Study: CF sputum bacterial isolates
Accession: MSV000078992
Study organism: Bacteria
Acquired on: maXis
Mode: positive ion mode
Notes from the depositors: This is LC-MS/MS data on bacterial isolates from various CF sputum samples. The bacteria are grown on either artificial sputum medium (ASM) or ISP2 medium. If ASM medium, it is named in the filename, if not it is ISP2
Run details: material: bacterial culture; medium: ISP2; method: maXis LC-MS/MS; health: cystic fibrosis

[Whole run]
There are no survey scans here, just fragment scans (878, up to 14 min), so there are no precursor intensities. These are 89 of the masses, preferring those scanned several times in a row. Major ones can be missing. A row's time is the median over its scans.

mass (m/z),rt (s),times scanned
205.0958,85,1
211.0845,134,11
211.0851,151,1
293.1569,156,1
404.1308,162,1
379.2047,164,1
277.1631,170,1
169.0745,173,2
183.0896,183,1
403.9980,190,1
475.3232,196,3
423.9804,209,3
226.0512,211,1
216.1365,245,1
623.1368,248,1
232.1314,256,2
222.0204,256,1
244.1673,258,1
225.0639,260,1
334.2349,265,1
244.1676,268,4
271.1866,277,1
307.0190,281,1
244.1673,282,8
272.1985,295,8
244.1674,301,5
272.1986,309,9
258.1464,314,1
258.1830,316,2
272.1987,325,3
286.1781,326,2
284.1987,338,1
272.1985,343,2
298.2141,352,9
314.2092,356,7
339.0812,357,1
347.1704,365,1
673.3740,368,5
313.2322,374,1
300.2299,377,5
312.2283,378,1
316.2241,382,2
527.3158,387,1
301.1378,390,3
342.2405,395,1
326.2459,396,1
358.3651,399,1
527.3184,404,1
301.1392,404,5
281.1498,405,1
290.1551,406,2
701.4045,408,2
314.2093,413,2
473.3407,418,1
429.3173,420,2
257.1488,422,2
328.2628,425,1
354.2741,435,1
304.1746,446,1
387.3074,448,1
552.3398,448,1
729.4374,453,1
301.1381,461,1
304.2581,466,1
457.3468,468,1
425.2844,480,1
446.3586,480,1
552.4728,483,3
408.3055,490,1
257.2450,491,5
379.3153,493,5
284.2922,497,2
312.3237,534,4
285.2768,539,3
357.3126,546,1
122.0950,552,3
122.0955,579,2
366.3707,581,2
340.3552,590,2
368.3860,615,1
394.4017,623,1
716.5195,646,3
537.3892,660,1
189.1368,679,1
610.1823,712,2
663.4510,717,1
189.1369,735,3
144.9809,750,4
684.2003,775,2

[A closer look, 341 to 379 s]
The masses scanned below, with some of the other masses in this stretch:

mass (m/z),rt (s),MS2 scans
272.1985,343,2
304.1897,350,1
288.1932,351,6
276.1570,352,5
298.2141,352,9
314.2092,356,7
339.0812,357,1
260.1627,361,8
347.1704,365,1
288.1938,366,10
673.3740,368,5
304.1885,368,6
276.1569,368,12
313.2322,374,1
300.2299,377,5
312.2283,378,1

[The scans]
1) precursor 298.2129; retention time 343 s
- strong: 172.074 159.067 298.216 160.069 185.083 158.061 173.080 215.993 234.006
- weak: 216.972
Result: The ion is C20H28NO+. A better scan would help confirm this. Much of the strong signal is not assigned to this ion.

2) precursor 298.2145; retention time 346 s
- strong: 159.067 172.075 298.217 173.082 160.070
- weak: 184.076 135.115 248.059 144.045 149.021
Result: Assigned ions: 184.076 C12H10NO+, 144.045 C9H6NO+. [M+H]+ of C20H27NO; a weak lead is CCCCCCCCC=CCc1cc(=O)c2ccccc2[nH]1 or something close to it.

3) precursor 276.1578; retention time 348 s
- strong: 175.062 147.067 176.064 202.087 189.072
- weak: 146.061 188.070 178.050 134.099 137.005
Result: Assigned ions: 202.087 C12H12NO2+, 178.050 C9H8NO3+. C16H22NO3+; most likely C16H21NO3 as [M+H]+. No structure assigned.
Candidates for C16H21NO3 [M+H]+, with the chance of each: 3-hydroxy-2-(7-hydroxyheptyl)-1H-quinolin-4-one, OCCCCCCCc1nc2ccccc2c(O)c1O (in silico) (0.10); not listed (0.90)

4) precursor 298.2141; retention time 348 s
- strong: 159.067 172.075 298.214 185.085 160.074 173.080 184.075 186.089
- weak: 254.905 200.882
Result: [M+H]+ of C20H27NO; a weak lead is CCCCCCCCC=CCc1cc(=O)c2ccccc2[nH]1 or something close to it. Class: Quinolines and derivatives.
Candidates for C20H27NO [M+H]+, with the chance of each: CCCCCCCCC=CCc1cc(=O)c2ccccc2[nH]1 (0.50); 2-[(E)-dec-1-enyl]-1-methylquinolin-4-one, CCCCCCCCC=Cc1cc(=O)c2ccccc2n1C (0.06); 2-octyl-1-prop-1-enylquinolin-4-one, CC=Cn1c(CCCCCCCC)cc(=O)c2ccccc21 (0.04); not listed (0.40)

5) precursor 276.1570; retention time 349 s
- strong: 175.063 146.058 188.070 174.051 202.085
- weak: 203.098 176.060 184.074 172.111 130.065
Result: Ion formula probably C16H22NO3+.

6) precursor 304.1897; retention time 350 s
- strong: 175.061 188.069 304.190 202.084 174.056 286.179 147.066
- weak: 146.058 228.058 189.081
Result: Ion formula probably C18H26NO3+. Much of the strong signal is not assigned to this ion.

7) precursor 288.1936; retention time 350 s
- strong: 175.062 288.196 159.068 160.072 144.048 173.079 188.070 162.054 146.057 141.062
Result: Ion formula probably C18H26NO2+. Much of the strong signal is not assigned to this ion.

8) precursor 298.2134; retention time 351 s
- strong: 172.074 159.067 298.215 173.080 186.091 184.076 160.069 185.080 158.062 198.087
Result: The ion is C20H28NO+. A better scan would help confirm this.

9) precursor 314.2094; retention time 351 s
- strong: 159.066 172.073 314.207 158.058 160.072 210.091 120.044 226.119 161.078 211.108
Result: Ion formula probably C20H28NO2+. Much of the strong signal is not assigned to this ion.

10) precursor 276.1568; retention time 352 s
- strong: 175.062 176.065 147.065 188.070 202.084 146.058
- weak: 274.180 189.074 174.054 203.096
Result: Ion formula probably C16H22NO3+.

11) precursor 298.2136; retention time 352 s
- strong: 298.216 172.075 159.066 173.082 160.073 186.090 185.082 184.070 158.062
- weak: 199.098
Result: [M+H]+ of C20H27NO; a weak lead is CCCCCCCCC=CCc1cc(=O)c2ccccc2[nH]1 or something close to it.

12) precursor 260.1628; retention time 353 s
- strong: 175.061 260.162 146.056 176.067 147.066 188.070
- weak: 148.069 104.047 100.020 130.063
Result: C16H22NO2+; most likely C16H21NO2 as [M+H]+. No structure assigned.

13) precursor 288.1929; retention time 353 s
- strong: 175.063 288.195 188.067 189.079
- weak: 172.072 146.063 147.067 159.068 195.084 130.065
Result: Ion formula probably C18H26NO2+.

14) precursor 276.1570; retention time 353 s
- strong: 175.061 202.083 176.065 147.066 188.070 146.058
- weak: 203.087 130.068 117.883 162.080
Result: Ion formula probably C16H22NO3+. Much of the strong signal is not assigned to this ion.

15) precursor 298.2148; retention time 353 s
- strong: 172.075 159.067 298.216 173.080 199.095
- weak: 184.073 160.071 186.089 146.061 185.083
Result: The ion is C20H28NO+.

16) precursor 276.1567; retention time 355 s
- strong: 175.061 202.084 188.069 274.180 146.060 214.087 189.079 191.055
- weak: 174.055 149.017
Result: The ion is C16H22NO3+. A better scan would help confirm this.

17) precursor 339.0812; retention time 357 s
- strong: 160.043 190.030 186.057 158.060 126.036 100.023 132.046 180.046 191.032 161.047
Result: [M+H]+ of C15H18N2O3S2; probably Pyochelin Methyl Ester, COC(=O)C1CSC(C2CSC(c3ccccc3O)=N2)N1C or a near isomer.

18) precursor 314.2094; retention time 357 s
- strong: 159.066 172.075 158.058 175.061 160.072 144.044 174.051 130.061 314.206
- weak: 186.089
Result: C20H28NO2+; most likely C20H27NO2 as [M+H]+. No structure assigned. Much of the strong signal is not assigned to this ion.

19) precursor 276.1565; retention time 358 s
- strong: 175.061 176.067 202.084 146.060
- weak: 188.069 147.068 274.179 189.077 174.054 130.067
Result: Fragments: 174.054 C10H8NO2+, 146.060 C9H8NO+. Ion formula probably C16H22NO3+. Much of the strong signal is not assigned to this ion.

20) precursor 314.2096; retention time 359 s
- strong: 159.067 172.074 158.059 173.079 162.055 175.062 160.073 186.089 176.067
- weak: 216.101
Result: C20H28NO2+; most likely C20H27NO2 as [M+H]+. No structure assigned.

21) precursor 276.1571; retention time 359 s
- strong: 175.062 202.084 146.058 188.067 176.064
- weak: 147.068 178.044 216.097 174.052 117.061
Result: Ion formula probably C16H22NO3+.

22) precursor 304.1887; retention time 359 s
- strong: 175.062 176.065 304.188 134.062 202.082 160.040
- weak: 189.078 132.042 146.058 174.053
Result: Ion formula probably C18H26NO3+.

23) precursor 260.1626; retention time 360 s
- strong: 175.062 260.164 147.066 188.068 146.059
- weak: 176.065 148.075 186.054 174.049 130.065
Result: C16H22NO2+; most likely C16H21NO2 as [M+H]+. No structure assigned. Class: Quinolines and derivatives.
Candidates for C16H21NO2 [M+H]+, with the chance of each: 2-heptyl-3-hydroxy-4(1H)-Quinolone, CCCCCCCc1nc2ccccc2c(O)c1O (0.21); not listed (0.79)

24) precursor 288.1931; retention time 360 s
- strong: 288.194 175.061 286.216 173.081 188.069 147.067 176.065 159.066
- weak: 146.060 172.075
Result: The ion is C18H26NO2+.

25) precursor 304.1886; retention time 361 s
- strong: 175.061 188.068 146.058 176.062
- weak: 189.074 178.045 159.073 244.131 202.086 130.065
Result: Ion formula probably C18H26NO3+. Much of the strong signal is not assigned to this ion.

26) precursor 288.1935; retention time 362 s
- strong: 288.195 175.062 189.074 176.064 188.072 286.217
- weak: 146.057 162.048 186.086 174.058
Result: Ion formula probably C18H26NO2+.

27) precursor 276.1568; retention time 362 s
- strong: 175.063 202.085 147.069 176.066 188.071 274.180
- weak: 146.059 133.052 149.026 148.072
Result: Ion formula probably C16H22NO3+.
Candidates for C16H21NO3 [M+H]+, with the chance of each: 3-hydroxy-2-(7-hydroxyheptyl)-1H-quinolin-4-one, OCCCCCCCc1nc2ccccc2c(O)c1O (in silico) (0.11); not listed (0.89)

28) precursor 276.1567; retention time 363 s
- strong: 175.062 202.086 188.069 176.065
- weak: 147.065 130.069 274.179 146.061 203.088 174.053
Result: Ion formula probably C16H22NO3+.

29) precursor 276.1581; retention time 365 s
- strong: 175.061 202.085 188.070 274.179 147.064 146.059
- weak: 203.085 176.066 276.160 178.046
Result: C16H22NO3+; most likely C16H21NO3 as [M+H]+. No structure assigned.

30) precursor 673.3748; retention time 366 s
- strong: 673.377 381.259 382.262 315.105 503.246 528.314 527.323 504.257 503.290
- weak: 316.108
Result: Precursor loses C6H10O4 to 527.323. Ion formula probably C32H58NaO13+.

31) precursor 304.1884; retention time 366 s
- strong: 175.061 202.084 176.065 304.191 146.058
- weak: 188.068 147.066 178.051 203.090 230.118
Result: Ion formula probably C18H26NO3+.

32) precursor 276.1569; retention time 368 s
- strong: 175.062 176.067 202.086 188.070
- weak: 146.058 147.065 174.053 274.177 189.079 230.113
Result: C16H22NO3+; most likely C16H21NO3 as [M+H]+. No structure assigned.

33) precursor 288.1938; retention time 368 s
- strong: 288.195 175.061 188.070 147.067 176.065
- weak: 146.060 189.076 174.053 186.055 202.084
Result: The ion is C18H26NO2+.

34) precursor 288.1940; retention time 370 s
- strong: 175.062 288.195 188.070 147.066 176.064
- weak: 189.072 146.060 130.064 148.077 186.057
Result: The ion is C18H26NO2+. Class: Quinolines and derivatives.

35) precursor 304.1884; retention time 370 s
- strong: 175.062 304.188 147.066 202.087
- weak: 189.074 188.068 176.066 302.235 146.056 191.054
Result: Ion formula probably C18H26NO3+.

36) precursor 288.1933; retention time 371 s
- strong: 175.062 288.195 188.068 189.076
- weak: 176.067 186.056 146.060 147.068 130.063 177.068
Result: Ion formula probably C18H26NO2+. Class: Quinolines and derivatives.

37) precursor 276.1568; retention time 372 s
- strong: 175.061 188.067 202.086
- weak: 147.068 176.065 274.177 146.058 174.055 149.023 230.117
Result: Ion formula probably C16H22NO3+.

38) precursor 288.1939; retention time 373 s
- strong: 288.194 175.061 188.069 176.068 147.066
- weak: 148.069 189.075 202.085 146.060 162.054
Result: The ion is C18H26NO2+.

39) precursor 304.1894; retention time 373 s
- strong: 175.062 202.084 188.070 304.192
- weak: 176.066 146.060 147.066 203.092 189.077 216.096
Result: Ion formula probably C18H26NO3+.

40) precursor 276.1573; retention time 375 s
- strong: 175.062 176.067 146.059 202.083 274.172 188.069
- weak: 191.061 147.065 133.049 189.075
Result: The ion is C16H22NO3+. A better scan would help confirm this.

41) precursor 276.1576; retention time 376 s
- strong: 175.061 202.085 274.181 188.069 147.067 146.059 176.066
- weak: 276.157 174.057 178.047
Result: C16H22NO3+; most likely C16H21NO3 as [M+H]+. No structure assigned. Much of the strong signal is not assigned to this ion.

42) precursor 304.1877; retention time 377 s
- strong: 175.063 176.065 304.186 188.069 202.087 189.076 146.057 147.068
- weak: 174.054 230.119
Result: Ion formula probably C18H26NO3+.

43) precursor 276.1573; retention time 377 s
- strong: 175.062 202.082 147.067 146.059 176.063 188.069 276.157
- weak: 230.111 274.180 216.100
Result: Ion formula probably C16H22NO3+.

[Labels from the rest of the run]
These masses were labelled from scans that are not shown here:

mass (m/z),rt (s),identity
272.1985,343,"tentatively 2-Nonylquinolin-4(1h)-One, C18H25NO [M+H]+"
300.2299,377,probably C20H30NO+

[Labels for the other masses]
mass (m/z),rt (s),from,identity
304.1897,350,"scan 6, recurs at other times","tentatively C18H26NO3+ (the spectrum may be mixed) (perhaps background, or a peak's tail)"
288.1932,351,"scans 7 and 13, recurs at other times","tentatively C18H26NO2+ (the spectrum may be mixed) (perhaps background, or a peak's tail)"
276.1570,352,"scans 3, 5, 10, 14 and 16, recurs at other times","probably C16H21NO3 [M+H]+ (perhaps background, or a peak's tail)"
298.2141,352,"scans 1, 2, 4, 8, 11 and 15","tentatively CCCCCCCCC=CCc1cc(=O)c2ccccc2[nH]1 or an isomer, C20H27NO [M+H]+"
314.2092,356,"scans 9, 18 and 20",probably C20H27NO2 [M+H]+ (the spectrum may be mixed)
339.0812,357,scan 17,"likely Pyochelin Methyl Ester or an isomer, C15H18N2O3S2 [M+H]+"
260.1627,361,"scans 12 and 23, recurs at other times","probably C16H21NO2 [M+H]+ (perhaps background, or a peak's tail)"
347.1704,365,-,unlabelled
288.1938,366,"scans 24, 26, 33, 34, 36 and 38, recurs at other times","probably C18H26NO2+ (perhaps background, or a peak's tail)"
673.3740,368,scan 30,tentatively C32H58NaO13+
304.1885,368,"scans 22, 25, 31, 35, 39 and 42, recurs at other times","tentatively C18H26NO3+ (perhaps background, or a peak's tail)"
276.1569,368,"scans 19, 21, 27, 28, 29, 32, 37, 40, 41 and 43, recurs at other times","probably C16H21NO3 [M+H]+ (perhaps background, or a peak's tail)"
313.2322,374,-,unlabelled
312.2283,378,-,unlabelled